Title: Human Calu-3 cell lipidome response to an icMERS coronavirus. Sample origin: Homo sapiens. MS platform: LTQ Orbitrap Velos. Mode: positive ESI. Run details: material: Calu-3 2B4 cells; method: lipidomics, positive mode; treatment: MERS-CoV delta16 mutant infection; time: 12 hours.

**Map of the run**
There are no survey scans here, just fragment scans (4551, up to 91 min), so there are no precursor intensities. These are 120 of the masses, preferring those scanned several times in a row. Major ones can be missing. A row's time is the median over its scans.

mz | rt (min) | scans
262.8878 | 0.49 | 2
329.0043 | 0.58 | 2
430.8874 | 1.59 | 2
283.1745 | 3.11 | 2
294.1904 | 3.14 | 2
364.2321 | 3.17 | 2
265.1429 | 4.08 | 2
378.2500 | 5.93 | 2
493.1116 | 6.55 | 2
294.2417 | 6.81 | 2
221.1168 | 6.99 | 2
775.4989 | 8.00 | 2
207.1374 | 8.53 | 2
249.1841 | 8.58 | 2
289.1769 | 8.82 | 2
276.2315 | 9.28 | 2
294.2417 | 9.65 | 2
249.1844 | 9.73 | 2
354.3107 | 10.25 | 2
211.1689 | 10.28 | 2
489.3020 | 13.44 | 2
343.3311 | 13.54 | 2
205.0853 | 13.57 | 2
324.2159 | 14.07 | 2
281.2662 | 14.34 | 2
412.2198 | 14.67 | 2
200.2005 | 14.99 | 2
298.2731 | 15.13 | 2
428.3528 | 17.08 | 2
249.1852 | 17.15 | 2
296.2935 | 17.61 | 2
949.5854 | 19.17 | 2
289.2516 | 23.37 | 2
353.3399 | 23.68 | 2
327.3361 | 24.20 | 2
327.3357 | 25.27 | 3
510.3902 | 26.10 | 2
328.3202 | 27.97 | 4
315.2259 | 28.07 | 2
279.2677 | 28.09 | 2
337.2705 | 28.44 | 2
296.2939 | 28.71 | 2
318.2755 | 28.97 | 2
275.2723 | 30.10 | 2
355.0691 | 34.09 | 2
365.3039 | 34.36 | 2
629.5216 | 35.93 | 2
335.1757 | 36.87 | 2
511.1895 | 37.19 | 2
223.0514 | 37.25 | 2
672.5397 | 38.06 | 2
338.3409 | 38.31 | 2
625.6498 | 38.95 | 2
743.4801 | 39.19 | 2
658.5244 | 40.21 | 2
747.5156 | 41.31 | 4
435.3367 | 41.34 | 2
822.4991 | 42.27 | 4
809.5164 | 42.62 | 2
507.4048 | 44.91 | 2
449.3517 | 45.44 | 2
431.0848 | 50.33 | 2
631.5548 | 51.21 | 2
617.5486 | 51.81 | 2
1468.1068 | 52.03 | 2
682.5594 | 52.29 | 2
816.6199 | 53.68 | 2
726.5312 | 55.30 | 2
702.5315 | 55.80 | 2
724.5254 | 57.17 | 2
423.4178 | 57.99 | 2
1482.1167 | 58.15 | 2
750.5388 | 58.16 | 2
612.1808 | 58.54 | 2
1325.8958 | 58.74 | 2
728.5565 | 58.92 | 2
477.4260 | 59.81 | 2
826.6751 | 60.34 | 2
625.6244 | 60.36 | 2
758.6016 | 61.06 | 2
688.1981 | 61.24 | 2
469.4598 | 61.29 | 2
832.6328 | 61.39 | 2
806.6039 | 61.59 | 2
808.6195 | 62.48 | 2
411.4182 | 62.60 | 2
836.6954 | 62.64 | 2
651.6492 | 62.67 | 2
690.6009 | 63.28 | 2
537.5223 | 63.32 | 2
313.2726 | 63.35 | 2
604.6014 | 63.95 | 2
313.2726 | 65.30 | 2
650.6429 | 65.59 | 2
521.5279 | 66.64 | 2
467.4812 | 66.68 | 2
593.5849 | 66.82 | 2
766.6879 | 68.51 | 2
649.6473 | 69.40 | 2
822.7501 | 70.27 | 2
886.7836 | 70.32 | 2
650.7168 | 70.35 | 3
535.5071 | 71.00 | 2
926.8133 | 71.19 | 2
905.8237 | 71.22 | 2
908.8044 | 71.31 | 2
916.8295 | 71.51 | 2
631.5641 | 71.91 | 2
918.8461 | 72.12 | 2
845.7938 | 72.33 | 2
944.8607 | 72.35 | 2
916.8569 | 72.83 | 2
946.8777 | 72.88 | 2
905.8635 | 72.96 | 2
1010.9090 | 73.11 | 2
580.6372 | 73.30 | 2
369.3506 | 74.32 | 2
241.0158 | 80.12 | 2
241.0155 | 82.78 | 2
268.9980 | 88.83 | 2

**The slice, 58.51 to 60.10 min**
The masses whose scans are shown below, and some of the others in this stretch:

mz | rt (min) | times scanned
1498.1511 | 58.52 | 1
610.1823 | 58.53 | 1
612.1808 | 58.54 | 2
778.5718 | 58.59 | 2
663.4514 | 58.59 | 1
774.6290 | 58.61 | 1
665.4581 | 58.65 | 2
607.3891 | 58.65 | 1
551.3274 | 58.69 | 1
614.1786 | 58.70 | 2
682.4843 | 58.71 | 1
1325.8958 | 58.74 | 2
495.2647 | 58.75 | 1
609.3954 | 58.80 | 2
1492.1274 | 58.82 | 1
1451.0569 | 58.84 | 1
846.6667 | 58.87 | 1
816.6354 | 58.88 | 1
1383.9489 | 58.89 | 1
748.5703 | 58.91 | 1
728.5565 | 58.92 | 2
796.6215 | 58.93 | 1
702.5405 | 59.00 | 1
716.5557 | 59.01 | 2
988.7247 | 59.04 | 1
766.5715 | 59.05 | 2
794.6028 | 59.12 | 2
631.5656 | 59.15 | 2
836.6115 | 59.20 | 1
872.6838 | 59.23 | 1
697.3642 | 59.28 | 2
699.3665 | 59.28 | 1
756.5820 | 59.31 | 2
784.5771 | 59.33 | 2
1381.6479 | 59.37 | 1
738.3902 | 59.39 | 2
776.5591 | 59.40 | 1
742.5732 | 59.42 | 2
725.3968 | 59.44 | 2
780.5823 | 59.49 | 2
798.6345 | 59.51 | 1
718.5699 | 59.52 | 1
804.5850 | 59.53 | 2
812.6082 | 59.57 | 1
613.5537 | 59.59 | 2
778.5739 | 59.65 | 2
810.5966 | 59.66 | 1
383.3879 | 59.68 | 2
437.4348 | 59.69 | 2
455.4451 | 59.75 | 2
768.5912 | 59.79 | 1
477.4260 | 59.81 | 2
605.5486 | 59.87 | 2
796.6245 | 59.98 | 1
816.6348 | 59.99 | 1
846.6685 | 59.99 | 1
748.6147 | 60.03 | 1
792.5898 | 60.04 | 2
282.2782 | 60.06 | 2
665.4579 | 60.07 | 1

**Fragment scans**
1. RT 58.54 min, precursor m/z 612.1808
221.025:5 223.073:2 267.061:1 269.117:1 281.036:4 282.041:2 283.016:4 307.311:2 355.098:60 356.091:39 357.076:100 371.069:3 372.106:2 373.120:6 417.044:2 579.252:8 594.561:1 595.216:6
Reads as siloxane background ion. This scan alone may not settle the call.

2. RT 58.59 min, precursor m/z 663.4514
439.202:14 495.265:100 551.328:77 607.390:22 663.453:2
Likely Tris(2,4-di-tert-butylphenyl)phosphate, CC(C)(C)c1ccc(OP(=O)(Oc2ccc(C(C)(C)C)cc2C(C)(C)C)Oc2ccc(C(C)(C)C)cc2C(C)(C)C)c(C(C)(C)C)c1 or a close isomer (C42H63O4P, [M+H]+). Likely class: Organic phosphoric acids and derivatives.
Fragment ions:
m/z 663.453 precursor
m/z 607.390 C38H56O4P+ loss of C4H8
m/z 551.328 C34H48O4P+ loss of C8H16
m/z 495.265 C30H40O4P+ loss of C12H24
m/z 439.202 C26H32O4P+
Possible structures for C42H63O4P [M+H]+ (probability):
Tris(2,4-di-tert-butylphenyl)phosphate, CC(C)(C)c1ccc(OP(=O)(Oc2ccc(C(C)(C)C)cc2C(C)(C)C)Oc2ccc(C(C)(C)C)cc2C(C)(C)C)c(C(C)(C)C)c1 0.40
tris(3,5-ditert-butylphenyl) phosphate, CC(C)(C)c1cc(OP(=O)(Oc2cc(C(C)(C)C)cc(C(C)(C)C)c2)Oc2cc(C(C)(C)C)cc(C(C)(C)C)c2)cc(C(C)(C)C)c1 0.04
not listed 0.56

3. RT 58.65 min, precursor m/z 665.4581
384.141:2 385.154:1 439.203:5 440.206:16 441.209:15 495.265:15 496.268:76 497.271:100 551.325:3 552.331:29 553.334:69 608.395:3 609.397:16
Best ion formula, uncertain: C42H64O4P+. The selected precursor is its M+2 isotope peak.

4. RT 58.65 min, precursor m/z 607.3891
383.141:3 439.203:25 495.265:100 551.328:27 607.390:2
Ion C38H56O4P+, likely [M+H]+ of C38H55O4P; structure open. Likely class: Organic phosphoric acids and derivatives.
Fragment ions:
m/z 607.390 precursor
m/z 551.328 C34H48O4P+ loss of C4H8
m/z 495.265 C30H40O4P+ loss of C8H16
m/z 439.203 C26H32O4P+ loss of C12H24
Possible structures for C38H55O4P [M+H]+ (probability):
CC(C)(C)c1ccc(OP(=O)(Oc2ccc(C(C)(C)C)cc2C(C)(C)C)Oc2ccc(C(C)(C)C)cc2C(C)(C)C)cc1 (in silico) 0.16
(2-tert-butylphenyl) bis(2,4-ditert-butylphenyl) phosphate, CC(C)(C)c1ccc(OP(=O)(Oc2ccccc2C(C)(C)C)Oc2ccc(C(C)(C)C)cc2C(C)(C)C)c(C(C)(C)C)c1 0.04
not listed 0.80

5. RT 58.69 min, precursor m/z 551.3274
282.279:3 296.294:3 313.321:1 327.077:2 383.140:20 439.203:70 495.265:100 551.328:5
[M+H]+ of C34H47O4P; best candidate, uncertain: bis(2,4-ditert-butylphenyl) phenyl phosphate, CC(C)(C)c1ccc(OP(=O)(Oc2ccccc2)Oc2ccc(C(C)(C)C)cc2C(C)(C)C)c(C(C)(C)C)c1. Likely class: Organic phosphoric acids and derivatives.
Fragment ions:
m/z 551.328 precursor
m/z 495.265 C30H40O4P+ loss of C4H8
m/z 439.203 C26H32O4P+ loss of C8H16
m/z 383.140 C22H24O4P+ loss of C12H24
Possible structures for C34H47O4P [M+H]+ (probability):
bis(2,4-ditert-butylphenyl) phenyl phosphate, CC(C)(C)c1ccc(OP(=O)(Oc2ccccc2)Oc2ccc(C(C)(C)C)cc2C(C)(C)C)c(C(C)(C)C)c1 0.55
not listed 0.45

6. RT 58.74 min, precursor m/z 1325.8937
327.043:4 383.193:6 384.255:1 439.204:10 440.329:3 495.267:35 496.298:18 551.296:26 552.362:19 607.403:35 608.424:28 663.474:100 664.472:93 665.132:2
Ion formula C84H127O8P2+; adduct and structure open. Another ion of the same compound would help confirm this. Much of the strong signal is not assigned to this ion.

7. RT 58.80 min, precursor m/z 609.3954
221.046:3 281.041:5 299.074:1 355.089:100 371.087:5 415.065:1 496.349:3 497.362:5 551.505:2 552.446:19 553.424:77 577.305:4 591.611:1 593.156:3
Best ion formula, uncertain: C38H56O4P+. The selected precursor is its M+2 isotope peak.

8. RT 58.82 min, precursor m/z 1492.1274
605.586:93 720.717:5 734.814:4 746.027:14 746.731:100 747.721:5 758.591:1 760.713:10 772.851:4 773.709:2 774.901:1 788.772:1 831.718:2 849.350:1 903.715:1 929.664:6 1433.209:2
Best ion formula, uncertain: C82H161N2O16P2+. Another ion of the same compound would help confirm this. Much of the strong signal is not assigned to this ion.

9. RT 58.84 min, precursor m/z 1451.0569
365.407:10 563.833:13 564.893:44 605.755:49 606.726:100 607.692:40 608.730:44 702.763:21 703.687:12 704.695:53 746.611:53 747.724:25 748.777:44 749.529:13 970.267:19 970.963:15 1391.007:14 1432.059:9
Best ion formula, uncertain: C79H154NO17P2+. This scan alone may not settle the call. Much of the strong signal is not assigned to this ion.

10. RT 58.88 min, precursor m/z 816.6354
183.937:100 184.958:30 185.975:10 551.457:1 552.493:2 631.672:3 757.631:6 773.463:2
Best ion formula, uncertain: C46H89NO8P+. The selected precursor is its M+2 isotope peak.

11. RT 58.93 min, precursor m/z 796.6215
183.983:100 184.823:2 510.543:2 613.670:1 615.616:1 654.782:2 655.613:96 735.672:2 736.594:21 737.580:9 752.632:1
Best ion formula, uncertain: C46H87NO7P+. This scan alone may not settle the call.

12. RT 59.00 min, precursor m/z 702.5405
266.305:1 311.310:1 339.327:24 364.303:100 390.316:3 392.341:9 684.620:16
Ion formula C39H77NO7P+; adduct and structure open. This scan alone may not settle the call.

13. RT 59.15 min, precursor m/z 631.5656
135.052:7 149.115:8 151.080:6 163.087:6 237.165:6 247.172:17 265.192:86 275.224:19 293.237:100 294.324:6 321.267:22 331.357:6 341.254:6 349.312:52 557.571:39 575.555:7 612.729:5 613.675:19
Ion formula C41H75O4+; adduct and structure open. This scan alone may not settle the call.

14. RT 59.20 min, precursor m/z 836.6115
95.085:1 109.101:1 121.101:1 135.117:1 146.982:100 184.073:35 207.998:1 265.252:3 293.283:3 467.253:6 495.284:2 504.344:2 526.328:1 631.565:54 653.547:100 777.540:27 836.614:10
Ion C46H88NNaO8P+, likely [M+Na]+ of C46H88NO8P; structure open. Likely class: Glycerophospholipids.
Fragment ions:
m/z 836.614 precursor
m/z 777.540 C43H79NaO8P+ loss of C3H9N
m/z 631.565 C41H75O4+
m/z 467.253 C23H41NaO6P+
m/z 146.982 C2H5NaO4P+

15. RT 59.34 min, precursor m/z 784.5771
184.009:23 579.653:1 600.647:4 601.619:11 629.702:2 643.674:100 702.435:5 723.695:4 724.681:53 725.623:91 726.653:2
Best ion formula, uncertain: C42H84NNaO8P+. Another ion of the same compound would help confirm this. Much of the strong signal is not assigned to this ion.

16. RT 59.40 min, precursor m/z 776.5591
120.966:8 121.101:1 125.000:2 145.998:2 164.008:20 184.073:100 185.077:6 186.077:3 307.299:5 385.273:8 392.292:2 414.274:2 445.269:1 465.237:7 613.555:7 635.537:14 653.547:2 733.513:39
Best ion formula, uncertain: C45H79NO7P+. This scan alone may not settle the call.
Fragment ions:
m/z 733.513 C43H74O7P+ loss of C2H5N
m/z 613.555 C41H73O3+ loss of C4H6NO4P
m/z 385.273 C25H37O3+
m/z 307.299 C21H39O+
m/z 184.073 C5H15NO4P+

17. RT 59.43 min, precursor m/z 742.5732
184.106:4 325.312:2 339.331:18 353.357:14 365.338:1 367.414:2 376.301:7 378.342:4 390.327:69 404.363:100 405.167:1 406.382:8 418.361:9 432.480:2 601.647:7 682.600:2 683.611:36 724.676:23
Best ion formula, uncertain: C42H81NO7P+. This scan alone may not settle the call.

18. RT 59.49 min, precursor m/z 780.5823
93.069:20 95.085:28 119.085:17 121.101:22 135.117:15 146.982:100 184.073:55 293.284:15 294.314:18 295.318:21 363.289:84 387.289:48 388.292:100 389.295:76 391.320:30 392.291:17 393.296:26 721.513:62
Low-mass fragments fit 135.117 C10H15+, 121.101 C9H13+, 119.085 C9H11+, 95.085 C7H11+, 93.069 C7H9+.

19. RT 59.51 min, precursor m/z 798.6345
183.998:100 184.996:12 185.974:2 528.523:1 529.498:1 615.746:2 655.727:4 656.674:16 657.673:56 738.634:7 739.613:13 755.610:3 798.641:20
Best ion formula, uncertain: C46H89NO7P+. This scan alone may not settle the call. Much of the strong signal is not assigned to this ion.

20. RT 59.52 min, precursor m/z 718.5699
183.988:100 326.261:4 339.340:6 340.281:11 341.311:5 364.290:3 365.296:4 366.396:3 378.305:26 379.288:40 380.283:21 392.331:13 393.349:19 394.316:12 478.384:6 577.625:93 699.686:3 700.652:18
Best ion formula, uncertain: C40H81NO7P+. This scan alone may not settle the call.

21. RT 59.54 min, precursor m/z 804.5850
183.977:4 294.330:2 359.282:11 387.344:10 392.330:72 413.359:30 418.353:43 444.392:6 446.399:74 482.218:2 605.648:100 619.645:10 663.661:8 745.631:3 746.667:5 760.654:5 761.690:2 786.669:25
Ion formula C47H83NO7P+; adduct and structure open. This scan alone may not settle the call.

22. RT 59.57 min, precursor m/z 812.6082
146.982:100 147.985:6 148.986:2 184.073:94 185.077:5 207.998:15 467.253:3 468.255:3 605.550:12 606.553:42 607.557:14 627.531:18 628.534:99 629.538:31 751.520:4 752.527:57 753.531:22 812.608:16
Formula C44H88NO8P ([M+Na]+), rings plus double bonds: 2. No structure assigned.
Fragment ions:
m/z 812.608 precursor
m/z 605.550 C39H73O4+
m/z 207.998 C3H8NNaO6P+
m/z 146.982 C2H5NaO4P+

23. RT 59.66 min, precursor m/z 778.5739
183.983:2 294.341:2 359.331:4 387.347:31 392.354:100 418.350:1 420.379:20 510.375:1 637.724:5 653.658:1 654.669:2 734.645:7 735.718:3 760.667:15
Best ion formula, uncertain: C45H81NO7P+. This scan alone may not settle the call.

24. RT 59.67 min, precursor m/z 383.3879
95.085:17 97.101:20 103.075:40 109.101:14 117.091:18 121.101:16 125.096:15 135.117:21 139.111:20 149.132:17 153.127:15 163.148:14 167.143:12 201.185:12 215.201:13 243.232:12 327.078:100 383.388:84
Ion C25H51O2+, likely [M+H]+ of C25H50O2; structure open. Likely class: Fatty Acyls.
Fragment ions:
m/z 383.388 precursor
m/z 243.232 C15H31O2+ loss of C10H20
m/z 215.201 C13H27O2+ loss of C12H24
m/z 201.185 C12H25O2+ loss of C13H26
m/z 167.143 C11H19O+
m/z 163.148 C12H19+
m/z 153.127 C10H17O+
m/z 149.132 C11H17+
m/z 139.111 C9H15O+
m/z 135.117 C10H15+
m/z 125.096 C8H13O+
m/z 121.101 C9H13+
m/z 117.091 C6H13O2+
m/z 109.101 C8H13+
m/z 103.075 C5H11O2+
m/z 97.101 C7H13+
m/z 95.085 C7H11+
Possible structures for C25H50O2 [M+H]+ (probability):
Methyl tetracosanoate, CCCCCCCCCCCCCCCCCCCCCCCC(=O)OC 0.38
not listed 0.62

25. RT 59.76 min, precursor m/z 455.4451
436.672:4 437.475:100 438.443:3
Best ion formula, uncertain: C29H59O3+. This scan alone may not settle the call. Much of the strong signal is not assigned to this ion.

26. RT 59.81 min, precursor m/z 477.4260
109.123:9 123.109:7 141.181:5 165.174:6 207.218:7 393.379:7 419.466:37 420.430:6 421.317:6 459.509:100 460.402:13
Best ion formula, uncertain: C29H58NaO3+. Another ion of the same compound would help confirm this.

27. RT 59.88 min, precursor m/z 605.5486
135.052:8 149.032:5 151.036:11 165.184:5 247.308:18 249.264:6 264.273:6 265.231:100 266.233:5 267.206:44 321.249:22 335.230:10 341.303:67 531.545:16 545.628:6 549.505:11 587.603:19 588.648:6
Best ion formula, uncertain: C39H73O4+.

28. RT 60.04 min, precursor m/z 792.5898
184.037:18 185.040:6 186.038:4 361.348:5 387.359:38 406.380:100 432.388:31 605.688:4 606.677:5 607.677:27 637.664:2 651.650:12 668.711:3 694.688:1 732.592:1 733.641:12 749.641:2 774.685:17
Ion C46H83NO7P+, likely [M+H]+ of C46H82NO7P; structure open. Likely class: Glycerophospholipids. This scan alone may not settle the call.
Fragment ions:
m/z 184.037 C4H11NO5P+

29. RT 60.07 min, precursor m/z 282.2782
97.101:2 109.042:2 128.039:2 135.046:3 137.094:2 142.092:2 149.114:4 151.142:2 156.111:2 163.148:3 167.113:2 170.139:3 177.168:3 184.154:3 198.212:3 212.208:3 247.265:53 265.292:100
Best ion formula, uncertain: C18H36NO+. Much of the strong signal is not assigned to this ion.

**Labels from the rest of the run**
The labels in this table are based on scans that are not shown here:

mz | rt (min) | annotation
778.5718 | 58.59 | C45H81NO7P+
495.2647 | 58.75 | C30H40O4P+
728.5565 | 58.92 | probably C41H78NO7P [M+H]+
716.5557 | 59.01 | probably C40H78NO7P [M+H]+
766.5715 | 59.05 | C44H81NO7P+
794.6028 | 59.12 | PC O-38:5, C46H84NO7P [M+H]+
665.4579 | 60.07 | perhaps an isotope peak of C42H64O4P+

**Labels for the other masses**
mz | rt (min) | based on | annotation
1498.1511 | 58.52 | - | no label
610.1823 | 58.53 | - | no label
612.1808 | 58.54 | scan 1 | probably a siloxane background ion
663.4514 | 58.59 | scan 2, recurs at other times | likely Tris(2,4-di-tert-butylphenyl)phosphate or an isomer, C42H63O4P [M+H]+, usually a lab contaminant (perhaps background, or a peak's tail)
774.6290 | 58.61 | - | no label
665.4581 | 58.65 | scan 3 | perhaps an isotope peak of C42H64O4P+
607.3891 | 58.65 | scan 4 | probably C38H55O4P [M+H]+
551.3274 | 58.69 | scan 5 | tentatively bis(2,4-ditert-butylphenyl) phenyl phosphate, C34H47O4P [M+H]+, usually a lab contaminant
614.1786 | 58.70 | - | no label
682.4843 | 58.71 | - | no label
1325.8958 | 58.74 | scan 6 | probably C84H127O8P2+ (the spectrum may be mixed)
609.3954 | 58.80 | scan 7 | perhaps an isotope peak of C38H56O4P+
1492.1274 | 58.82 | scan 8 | tentatively C82H161N2O16P2+ (the spectrum may be mixed)
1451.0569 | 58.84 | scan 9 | tentatively C79H154NO17P2+ (the spectrum may be mixed)
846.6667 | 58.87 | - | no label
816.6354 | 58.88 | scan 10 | perhaps an isotope peak of C46H89NO8P+
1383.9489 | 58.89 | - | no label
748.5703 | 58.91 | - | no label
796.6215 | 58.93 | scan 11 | tentatively C46H87NO7P+
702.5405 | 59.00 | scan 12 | probably C39H77NO7P+
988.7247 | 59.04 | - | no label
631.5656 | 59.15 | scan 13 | probably C41H75O4+
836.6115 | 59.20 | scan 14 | probably C46H88NO8P [M+Na]+
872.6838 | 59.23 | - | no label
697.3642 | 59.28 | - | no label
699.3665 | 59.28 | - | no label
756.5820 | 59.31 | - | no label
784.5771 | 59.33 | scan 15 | tentatively C42H84NNaO8P+ (the spectrum may be mixed)
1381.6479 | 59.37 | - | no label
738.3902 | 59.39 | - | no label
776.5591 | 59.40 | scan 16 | tentatively C45H79NO7P+
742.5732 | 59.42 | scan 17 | tentatively C42H81NO7P+
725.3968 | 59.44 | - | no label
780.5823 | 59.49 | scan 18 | no label
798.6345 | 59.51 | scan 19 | tentatively C46H89NO7P+ (the spectrum may be mixed)
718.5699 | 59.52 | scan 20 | tentatively C40H81NO7P+
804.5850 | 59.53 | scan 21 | probably C47H83NO7P+
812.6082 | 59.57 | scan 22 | probably C44H88NO8P [M+Na]+
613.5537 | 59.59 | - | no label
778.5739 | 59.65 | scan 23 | tentatively C45H81NO7P+
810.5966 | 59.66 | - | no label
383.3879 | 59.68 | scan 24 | probably C25H50O2 [M+H]+
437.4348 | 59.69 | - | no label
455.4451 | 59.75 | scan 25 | tentatively C29H59O3+ (the spectrum may be mixed)
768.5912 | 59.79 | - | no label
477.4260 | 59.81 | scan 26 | tentatively C29H58NaO3+
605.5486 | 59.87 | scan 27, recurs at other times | tentatively C39H73O4+ (perhaps background, or a peak's tail)
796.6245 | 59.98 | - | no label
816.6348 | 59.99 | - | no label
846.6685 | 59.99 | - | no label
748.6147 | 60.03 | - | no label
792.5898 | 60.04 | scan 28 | probably C46H82NO7P [M+H]+
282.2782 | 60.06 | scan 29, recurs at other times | tentatively C18H36NO+ (the spectrum may be mixed) (perhaps background, or a peak's tail)